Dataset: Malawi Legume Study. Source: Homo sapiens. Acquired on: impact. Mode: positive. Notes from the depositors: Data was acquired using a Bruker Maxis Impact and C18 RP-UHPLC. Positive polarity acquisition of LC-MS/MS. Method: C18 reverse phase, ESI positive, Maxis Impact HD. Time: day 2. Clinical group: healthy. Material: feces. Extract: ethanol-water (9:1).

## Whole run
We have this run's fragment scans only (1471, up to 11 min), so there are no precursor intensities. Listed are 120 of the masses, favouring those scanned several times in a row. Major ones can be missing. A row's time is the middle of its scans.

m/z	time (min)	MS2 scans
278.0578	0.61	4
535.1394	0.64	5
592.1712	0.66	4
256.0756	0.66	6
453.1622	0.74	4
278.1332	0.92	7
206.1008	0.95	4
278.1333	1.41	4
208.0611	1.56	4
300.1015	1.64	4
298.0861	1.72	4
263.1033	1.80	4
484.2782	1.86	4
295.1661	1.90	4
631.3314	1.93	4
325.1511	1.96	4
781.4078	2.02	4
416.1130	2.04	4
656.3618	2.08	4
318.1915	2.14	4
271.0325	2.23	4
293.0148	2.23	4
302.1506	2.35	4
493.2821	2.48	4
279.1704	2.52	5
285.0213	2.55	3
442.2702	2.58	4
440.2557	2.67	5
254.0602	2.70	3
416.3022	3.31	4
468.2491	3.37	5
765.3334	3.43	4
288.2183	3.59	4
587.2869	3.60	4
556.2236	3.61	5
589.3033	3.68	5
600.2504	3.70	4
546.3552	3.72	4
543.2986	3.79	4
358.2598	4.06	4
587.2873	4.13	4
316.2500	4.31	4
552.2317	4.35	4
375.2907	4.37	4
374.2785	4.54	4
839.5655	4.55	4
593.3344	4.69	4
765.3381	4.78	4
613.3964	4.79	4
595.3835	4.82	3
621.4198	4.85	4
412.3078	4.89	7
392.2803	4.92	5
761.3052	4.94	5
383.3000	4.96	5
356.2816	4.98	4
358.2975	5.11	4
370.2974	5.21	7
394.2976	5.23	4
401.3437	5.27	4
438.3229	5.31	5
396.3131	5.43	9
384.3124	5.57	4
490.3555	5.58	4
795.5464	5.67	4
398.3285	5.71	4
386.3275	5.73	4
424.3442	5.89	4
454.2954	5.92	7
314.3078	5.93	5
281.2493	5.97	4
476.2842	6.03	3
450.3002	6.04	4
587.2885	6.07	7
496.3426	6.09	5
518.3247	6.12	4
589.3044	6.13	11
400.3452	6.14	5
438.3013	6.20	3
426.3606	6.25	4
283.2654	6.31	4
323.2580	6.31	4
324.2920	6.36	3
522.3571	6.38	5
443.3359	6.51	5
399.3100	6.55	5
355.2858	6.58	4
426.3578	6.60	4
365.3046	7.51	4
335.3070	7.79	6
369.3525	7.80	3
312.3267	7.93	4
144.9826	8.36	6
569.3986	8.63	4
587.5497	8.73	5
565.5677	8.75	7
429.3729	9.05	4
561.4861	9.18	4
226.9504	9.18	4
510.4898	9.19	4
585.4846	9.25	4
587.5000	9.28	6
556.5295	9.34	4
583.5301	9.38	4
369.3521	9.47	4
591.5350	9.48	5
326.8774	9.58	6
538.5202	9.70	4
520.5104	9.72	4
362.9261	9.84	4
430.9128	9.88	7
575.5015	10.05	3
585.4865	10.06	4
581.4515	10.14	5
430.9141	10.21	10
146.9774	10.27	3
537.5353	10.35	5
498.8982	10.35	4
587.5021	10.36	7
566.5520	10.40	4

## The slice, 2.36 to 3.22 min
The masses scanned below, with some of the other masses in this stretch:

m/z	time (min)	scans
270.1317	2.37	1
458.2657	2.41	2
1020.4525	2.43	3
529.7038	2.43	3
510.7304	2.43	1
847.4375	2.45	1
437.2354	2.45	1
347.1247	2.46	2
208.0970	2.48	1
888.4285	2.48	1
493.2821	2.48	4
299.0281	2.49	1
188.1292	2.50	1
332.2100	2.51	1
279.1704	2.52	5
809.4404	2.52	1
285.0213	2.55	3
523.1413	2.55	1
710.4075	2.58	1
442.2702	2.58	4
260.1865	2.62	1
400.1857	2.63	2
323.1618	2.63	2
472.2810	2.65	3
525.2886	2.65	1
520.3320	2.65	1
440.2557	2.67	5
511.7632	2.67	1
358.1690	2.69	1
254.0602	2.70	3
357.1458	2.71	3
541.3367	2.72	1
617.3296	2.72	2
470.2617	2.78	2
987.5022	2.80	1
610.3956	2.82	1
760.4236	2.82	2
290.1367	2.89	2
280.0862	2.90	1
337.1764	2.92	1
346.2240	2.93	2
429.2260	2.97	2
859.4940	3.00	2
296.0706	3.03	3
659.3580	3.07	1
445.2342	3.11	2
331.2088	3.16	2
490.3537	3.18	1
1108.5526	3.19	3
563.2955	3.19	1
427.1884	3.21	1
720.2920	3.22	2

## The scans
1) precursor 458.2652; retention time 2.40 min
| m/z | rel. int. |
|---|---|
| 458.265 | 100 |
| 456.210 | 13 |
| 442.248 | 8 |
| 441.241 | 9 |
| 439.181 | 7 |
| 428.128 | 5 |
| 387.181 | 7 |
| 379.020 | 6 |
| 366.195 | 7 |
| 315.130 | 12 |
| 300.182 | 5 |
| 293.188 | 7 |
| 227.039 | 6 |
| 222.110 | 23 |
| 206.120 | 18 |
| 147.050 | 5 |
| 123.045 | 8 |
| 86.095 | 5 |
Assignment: Tentative composition C25H36N3O5+. A better scan would help confirm this.
Annotated peaks:
458.265 = C25H36N3O5+ precursor
441.241 = C25H33N2O5+
300.182 = C15H26NO5+
222.110 = C7H16N3O5+
206.120 = C12H16NO2+
123.045 = C7H7O2+

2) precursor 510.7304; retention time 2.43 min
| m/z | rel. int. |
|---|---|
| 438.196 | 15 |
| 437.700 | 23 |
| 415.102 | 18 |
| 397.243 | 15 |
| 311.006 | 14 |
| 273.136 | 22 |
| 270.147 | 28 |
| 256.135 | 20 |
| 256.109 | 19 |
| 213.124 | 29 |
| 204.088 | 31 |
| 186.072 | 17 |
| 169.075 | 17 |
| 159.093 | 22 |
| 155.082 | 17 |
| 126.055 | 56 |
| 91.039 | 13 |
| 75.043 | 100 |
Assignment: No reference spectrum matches. Formula: undetermined. By mass alone: 75.043 C3H7O2+.

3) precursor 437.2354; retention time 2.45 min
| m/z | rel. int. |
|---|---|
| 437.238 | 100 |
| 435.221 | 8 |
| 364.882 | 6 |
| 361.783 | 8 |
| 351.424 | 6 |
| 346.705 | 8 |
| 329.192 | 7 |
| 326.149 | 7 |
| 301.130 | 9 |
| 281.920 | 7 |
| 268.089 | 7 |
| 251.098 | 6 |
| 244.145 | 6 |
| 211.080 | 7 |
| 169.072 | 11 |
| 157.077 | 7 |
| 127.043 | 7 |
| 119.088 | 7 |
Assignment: Ion formula C18H38NaO10+; adduct and structure open. Another ion of the same compound would help confirm this.

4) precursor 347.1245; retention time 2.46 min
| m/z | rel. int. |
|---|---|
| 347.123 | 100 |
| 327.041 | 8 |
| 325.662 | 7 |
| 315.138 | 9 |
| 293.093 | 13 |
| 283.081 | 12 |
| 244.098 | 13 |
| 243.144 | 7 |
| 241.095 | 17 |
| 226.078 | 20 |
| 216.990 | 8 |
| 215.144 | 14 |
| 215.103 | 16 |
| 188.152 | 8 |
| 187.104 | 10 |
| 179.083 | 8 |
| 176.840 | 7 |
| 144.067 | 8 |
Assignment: Tentative composition C20H20NaO4+. Another ion of the same compound would help confirm this.

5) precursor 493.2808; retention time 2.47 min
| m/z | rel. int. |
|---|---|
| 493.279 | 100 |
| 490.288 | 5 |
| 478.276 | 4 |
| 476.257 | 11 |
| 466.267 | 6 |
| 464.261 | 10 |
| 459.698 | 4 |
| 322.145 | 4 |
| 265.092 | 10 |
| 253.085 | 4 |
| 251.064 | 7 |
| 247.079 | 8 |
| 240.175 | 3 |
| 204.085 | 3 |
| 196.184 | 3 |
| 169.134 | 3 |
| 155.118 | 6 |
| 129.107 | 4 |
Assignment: Tentatively O=C1C2c3cc(ccc3OC2c2ccc(O)cc2)C2CC(O)=NCCCN1CCCCNCCCN2 or a related isomer (C28H36N4O4, [M+H]+). A better scan would help confirm this.
Annotated peaks:
493.279 = C28H37N4O4+ precursor
476.257 = C28H34N3O4+
466.267 = C27H36N3O4+
464.261 = C27H34N3O4+
322.145 = C20H20NO3+
265.092 = C11H13N4O4+
253.085 = C16H13O3+
247.079 = C17H11O2+
240.175 = C17H22N+
169.134 = C9H17N2O+
155.118 = C8H15N2O+
Possible structures for C28H36N4O4 [M+H]+ (probability):
O=C1C2c3cc(ccc3OC2c2ccc(O)cc2)C2CC(O)=NCCCN1CCCCNCCCN2, p=0.38
O=C1CC2NCCCNCCCCN(CCCN1)C(=O)C1c3c(cccc32)OC1c1ccc(O)cc1, p=0.11
O=C1CC2NCCCNCCCCN(CCCN1)C(=O)C=Cc1ccc(O)c(c1)Oc1ccc2cc1, p=0.05
something else, p=0.46

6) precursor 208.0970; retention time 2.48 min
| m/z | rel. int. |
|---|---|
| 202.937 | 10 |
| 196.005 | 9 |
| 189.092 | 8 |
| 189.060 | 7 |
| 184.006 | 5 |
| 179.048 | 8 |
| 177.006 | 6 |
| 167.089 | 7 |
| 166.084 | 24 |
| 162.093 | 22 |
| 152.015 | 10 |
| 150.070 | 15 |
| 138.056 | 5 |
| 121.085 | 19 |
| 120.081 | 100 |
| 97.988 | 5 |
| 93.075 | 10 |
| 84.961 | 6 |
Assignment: [M+H]+ of C11H13NO3, probably N-acetylphenylalanine, CC(=O)NC(Cc1ccccc1)C(=O)O. Likely class: Carboxylic acids and derivatives. A better scan would help confirm this.
Annotated peaks:
162.093 = C10H12NO+
138.056 = C7H8NO2+
120.081 = C8H10N+ phenylalanine immonium
97.988 = C3NO3+
Possible structures for C11H13NO3 [M+H]+ (probability):
N-acetylphenylalanine, CC(=O)NC(Cc1ccccc1)C(=O)O, p=0.75
4-benzyl-2-(hydroxymethyl)-1,3-oxazolidin-5-one, O=C1OC(CO)NC1Cc1ccccc1, p=0.04
something else, p=0.21

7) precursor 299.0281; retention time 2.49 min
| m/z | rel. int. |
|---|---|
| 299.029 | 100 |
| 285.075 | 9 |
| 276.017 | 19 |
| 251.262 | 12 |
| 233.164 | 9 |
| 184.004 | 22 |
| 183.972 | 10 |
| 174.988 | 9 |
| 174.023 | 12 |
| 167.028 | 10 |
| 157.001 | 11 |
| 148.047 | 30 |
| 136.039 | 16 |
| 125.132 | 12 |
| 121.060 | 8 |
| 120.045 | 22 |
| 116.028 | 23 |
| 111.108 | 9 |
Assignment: Tentative composition C10H11N4O3S2+. A better scan would help confirm this.

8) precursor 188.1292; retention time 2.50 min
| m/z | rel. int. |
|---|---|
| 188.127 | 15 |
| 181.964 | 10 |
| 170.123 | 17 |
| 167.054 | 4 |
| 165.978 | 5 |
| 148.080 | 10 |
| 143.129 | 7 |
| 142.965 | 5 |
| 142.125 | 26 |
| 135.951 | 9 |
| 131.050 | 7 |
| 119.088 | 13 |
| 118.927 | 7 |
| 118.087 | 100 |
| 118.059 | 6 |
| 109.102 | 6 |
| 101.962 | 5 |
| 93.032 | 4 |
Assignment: C9H18NO3+; most likely C9H17NO3 as [M+H]+. No structure assigned. A better scan would help confirm this.
Annotated peaks:
188.127 = C9H18NO3+ precursor
118.087 = C5H12NO2+
109.102 = C8H13+
93.032 = C6H5O+

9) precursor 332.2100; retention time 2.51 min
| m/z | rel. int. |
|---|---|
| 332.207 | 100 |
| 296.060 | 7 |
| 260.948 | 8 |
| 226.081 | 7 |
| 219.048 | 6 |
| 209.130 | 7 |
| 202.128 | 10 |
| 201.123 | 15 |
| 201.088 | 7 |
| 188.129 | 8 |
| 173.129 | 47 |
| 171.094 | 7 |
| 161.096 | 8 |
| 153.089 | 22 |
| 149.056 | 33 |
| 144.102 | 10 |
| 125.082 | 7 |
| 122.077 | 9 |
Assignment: Tentative composition C16H30NO6+. A better scan would help confirm this.

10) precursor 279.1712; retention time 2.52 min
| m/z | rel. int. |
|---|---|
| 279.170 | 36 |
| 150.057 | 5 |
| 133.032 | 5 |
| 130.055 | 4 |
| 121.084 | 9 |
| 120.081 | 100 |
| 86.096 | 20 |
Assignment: C15H23N2O3+; most likely C15H22N2O3 as [M+H]+. No structure assigned. Likely class: Carboxylic acids and derivatives. A better scan would help confirm this.
Annotated peaks:
279.170 = C15H23N2O3+ precursor
120.081 = C8H10N+
86.096 = C5H12N+

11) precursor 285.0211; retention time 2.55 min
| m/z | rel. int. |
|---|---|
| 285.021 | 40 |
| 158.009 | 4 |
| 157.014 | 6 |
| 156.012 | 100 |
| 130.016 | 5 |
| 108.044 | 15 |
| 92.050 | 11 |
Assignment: [M+H]+ of C10H9ClN4O2S, probably Sulfachloropyridazine, Nc1ccc(S(=O)(=O)Nc2ccc(Cl)nn2)cc1. Likely class: Benzene and substituted derivatives.
Annotated peaks:
285.021 = C10H10ClN4O2S+ precursor
156.012 = C6H6NO2S+
130.016 = C4H5ClN3+
92.050 = C6H6N+
Possible structures for C10H9ClN4O2S [M+H]+ (probability):
Sulfachloropyridazine, Nc1ccc(S(=O)(=O)Nc2ccc(Cl)nn2)cc1, p=0.90
Sulfaclozine, Nc1ccc(S(=O)(=O)Nc2cncc(Cl)n2)cc1, p=0.04
something else, p=0.06

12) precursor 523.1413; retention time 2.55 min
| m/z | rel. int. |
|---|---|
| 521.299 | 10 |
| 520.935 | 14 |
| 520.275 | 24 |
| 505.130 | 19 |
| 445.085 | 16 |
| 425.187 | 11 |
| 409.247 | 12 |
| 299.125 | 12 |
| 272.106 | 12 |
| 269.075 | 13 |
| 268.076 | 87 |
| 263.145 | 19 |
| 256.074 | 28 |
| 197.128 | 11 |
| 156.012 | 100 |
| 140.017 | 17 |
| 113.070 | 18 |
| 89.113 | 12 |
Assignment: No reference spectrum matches. Formula candidates: C23H27N2O10S+ 0.15. Precursor loses H2O to 505.130.

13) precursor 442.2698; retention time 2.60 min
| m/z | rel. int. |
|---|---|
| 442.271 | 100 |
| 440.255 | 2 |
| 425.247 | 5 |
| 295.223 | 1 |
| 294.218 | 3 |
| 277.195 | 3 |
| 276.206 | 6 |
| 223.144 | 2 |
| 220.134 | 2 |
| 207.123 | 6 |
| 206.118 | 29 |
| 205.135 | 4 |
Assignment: C25H36N3O4+; most likely C25H35N3O4 as [M+H]+. No structure assigned. Likely class: Phenols.
Annotated peaks:
442.271 = C25H36N3O4+ precursor
425.247 = C25H33N2O4+
294.218 = C16H28N3O2+
223.144 = C12H19N2O2+
220.134 = C13H18NO2+
206.118 = C12H16NO2+
205.135 = C12H17N2O+
Possible structures for C25H35N3O4 [M+H]+ (probability):
NCCCCN(CCCNC(=O)CCc1ccc(O)cc1)C(=O)CCc1ccc(O)cc1 (in silico), p=0.11
O=C(CCc1ccc(O)cc1)NCCCCNCCCNC(=O)CCc1ccc(O)cc1 (in silico), p=0.05
something else, p=0.84

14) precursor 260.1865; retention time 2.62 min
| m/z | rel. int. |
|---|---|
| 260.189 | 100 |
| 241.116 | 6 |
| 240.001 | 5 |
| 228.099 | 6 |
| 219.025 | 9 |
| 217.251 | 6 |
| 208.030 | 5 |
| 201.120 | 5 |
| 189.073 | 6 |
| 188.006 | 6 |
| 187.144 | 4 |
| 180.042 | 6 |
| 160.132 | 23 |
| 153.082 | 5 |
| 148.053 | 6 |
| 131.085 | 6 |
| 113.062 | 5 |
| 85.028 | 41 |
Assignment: Ion formula C13H26NO4+; adduct and structure open. A better scan would help confirm this.

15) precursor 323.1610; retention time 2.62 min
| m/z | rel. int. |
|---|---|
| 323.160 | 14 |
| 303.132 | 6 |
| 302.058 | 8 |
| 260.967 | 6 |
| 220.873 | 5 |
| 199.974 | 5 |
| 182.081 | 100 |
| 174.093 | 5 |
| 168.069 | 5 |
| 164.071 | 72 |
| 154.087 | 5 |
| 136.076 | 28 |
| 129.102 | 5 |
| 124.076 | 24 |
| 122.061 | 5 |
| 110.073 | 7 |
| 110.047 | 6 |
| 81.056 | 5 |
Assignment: Tentative composition C16H23N2O5+. A better scan would help confirm this.
Annotated peaks:
323.160 = C16H23N2O5+ precursor
182.081 = C9H12NO3+
174.093 = C11H12NO+
164.071 = C9H10NO2+
154.087 = C8H12NO2+
136.076 = C8H10NO+
129.102 = C6H13N2O+
124.076 = C7H10NO+
122.061 = C7H8NO+

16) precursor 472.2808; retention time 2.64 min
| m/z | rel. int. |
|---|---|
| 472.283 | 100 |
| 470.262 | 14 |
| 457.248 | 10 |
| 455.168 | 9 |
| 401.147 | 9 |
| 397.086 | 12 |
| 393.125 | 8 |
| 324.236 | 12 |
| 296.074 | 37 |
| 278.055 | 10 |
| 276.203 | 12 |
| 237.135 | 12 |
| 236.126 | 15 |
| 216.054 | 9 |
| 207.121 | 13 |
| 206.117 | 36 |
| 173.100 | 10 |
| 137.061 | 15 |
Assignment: C26H38N3O5+; most likely C26H37N3O5 as [M+H]+. No structure assigned. Likely class: Phenols. A better scan would help confirm this.
Annotated peaks:
472.283 = C26H38N3O5+ precursor
324.236 = C22H30NO+
236.126 = C8H18N3O5+
206.117 = C12H16NO2+
137.061 = C8H9O2+

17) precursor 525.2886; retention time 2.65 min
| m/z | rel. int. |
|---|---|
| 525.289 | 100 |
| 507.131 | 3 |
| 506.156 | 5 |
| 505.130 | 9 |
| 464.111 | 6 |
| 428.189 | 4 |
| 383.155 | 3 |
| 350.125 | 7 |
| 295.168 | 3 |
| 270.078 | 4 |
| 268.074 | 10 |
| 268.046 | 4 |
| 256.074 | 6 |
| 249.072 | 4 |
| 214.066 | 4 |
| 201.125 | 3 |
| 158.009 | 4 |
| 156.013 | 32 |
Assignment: Tentative composition C22H46NaO12+. Another ion of the same compound would help confirm this.

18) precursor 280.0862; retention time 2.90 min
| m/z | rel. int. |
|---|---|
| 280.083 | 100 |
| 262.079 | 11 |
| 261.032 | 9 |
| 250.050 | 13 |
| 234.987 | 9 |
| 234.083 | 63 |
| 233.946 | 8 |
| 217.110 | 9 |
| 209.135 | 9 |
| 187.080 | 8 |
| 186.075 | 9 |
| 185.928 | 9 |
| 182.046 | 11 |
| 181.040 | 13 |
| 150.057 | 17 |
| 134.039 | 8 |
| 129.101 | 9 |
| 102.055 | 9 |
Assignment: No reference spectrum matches. Formula candidates: C10H18NO6S+ 0.23. Precursor loses CH2O2 to 234.083. By mass alone: 102.055 C4H8NO2+.

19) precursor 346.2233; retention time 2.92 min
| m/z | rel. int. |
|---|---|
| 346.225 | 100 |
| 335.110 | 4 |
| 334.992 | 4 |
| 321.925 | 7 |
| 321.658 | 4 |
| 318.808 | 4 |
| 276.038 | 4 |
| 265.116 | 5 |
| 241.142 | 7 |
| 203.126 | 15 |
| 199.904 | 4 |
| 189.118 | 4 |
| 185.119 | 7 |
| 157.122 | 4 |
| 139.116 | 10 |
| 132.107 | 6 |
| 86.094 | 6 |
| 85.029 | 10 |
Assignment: Ion formula C17H32NO6+; adduct and structure open. A better scan would help confirm this.

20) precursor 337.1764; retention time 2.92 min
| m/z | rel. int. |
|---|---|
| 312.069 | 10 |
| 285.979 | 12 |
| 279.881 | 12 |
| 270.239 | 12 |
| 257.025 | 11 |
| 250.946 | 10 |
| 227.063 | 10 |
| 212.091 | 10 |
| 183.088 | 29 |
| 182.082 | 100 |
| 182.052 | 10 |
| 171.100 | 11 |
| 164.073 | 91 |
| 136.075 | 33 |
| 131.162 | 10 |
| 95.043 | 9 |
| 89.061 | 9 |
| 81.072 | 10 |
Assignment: C17H25N2O5+; most likely C17H24N2O5 as [M+H]+. No structure assigned. A better scan would help confirm this.
Annotated peaks:
212.091 = C10H14NO4+
182.082 = C9H12NO3+
164.073 = C9H10NO2+
136.075 = C8H10NO+
81.072 = C6H9+

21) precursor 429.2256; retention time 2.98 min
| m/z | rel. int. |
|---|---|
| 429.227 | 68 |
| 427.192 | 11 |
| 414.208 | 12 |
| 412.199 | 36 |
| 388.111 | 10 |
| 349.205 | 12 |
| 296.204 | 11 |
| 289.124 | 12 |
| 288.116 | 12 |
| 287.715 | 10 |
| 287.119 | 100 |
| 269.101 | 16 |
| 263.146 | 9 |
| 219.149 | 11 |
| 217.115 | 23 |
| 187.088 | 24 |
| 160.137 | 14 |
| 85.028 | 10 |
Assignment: Tentative composition C21H29N6O4+. A better scan would help confirm this.
Annotated peaks:
429.227 = C21H29N6O4+ precursor
412.199 = C21H26N5O4+
288.116 = C18H14N3O+
287.119 = C19H15N2O+
269.101 = C9H13N6O4+
187.088 = C11H11N2O+

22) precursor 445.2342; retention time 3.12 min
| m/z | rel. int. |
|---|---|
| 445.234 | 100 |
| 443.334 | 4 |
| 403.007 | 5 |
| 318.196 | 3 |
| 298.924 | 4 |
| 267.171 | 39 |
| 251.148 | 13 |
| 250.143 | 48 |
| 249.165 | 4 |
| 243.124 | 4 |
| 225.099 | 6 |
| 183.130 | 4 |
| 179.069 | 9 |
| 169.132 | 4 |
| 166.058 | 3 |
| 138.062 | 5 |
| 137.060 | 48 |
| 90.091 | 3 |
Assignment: Tentatively JBIR-94, COc1cc(CCC(=O)NCCCCNC(=O)CCc2ccc(O)c(OC)c2)ccc1O (C24H32N2O6, [M+H]+). Likely class: Phenols.
Annotated peaks:
445.234 = C24H33N2O6+ precursor
267.171 = C14H23N2O3+
250.143 = C14H20NO3+
249.165 = C19H21+
243.124 = C12H19O5+
179.069 = C10H11O3+
137.060 = C8H9O2+
90.091 = C4H12NO+
Possible structures for C24H32N2O6 [M+H]+ (probability):
JBIR-94, COc1cc(CCC(=O)NCCCCNC(=O)CCc2ccc(O)c(OC)c2)ccc1O, p=0.57
COc1ccc(CCC(=O)NCCCCNC(=O)CCc2ccc(OC)c(O)c2)cc1O (in silico), p=0.03
something else, p=0.40

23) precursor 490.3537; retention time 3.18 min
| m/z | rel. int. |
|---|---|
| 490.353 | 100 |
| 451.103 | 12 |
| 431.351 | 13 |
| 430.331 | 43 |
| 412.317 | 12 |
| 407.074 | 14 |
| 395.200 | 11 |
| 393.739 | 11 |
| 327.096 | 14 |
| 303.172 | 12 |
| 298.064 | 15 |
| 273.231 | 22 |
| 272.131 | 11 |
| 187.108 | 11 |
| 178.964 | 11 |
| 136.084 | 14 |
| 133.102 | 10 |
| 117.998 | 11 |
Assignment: Tentative composition C29H48NO5+. A better scan would help confirm this.

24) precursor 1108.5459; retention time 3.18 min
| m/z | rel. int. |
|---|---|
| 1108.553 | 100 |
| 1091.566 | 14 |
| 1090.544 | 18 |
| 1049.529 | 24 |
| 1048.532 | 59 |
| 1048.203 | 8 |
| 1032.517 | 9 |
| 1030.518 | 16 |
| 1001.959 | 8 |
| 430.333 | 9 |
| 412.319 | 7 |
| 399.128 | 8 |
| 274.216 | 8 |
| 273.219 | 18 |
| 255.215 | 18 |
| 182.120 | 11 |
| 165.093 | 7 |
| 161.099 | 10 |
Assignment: Tentative composition C52H86NO24+. A better scan would help confirm this.
Annotated peaks:
1108.553 = C52H86NO24+ precursor
1090.544 = C52H84NO23+
1049.529 = C50H81O23+
1048.532 = C50H82NO22+
430.333 = C27H44NO3+
274.216 = C18H28NO+
182.120 = C10H16NO2+
165.093 = C10H13O2+

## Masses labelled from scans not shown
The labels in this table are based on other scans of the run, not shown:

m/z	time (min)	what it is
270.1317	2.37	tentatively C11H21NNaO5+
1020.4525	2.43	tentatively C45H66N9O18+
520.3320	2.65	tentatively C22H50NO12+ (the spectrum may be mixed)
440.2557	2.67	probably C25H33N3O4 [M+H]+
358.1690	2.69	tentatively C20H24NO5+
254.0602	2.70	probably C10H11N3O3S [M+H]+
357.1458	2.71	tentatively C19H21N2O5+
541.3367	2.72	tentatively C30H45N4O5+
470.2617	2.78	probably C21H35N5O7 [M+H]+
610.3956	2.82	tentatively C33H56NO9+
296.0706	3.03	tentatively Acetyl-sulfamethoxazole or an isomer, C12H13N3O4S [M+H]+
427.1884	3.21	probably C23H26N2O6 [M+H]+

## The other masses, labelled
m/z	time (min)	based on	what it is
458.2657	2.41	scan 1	tentatively C25H36N3O5+
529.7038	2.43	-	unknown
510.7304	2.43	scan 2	unknown
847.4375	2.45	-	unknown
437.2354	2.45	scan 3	probably C18H38NaO10+
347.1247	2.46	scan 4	tentatively C20H20NaO4+
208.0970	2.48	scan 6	likely N-acetylphenylalanine, C11H13NO3 [M+H]+
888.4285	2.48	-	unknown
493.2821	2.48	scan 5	tentatively O=C1C2c3cc(ccc3OC2c2ccc(O)cc2)C2CC(O)=NCCCN1CCCCNCCCN2 or an isomer, C28H36N4O4 [M+H]+
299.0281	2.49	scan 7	tentatively C10H11N4O3S2+
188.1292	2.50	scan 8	probably C9H17NO3 [M+H]+
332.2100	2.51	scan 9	tentatively C16H30NO6+
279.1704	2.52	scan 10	probably C15H22N2O3 [M+H]+
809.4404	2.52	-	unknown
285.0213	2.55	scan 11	likely Sulfachloropyridazine, C10H9ClN4O2S [M+H]+, often an added standard
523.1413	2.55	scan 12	unknown
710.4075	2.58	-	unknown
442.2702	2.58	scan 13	probably C25H35N3O4 [M+H]+
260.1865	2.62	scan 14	probably C13H26NO4+
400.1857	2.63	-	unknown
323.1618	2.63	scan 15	tentatively C16H23N2O5+
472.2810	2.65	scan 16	probably C26H37N3O5 [M+H]+
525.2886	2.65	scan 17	tentatively C22H46NaO12+
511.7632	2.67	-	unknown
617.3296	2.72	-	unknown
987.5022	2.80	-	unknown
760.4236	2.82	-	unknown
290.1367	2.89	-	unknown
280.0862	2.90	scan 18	unknown
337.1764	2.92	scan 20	probably C17H24N2O5 [M+H]+
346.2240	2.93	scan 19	probably C17H32NO6+
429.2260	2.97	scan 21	tentatively C21H29N6O4+
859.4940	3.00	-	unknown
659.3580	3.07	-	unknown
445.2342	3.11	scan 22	tentatively JBIR-94, C24H32N2O6 [M+H]+
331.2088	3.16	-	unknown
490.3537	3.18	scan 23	tentatively C29H48NO5+
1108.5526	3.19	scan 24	tentatively C52H86NO24+
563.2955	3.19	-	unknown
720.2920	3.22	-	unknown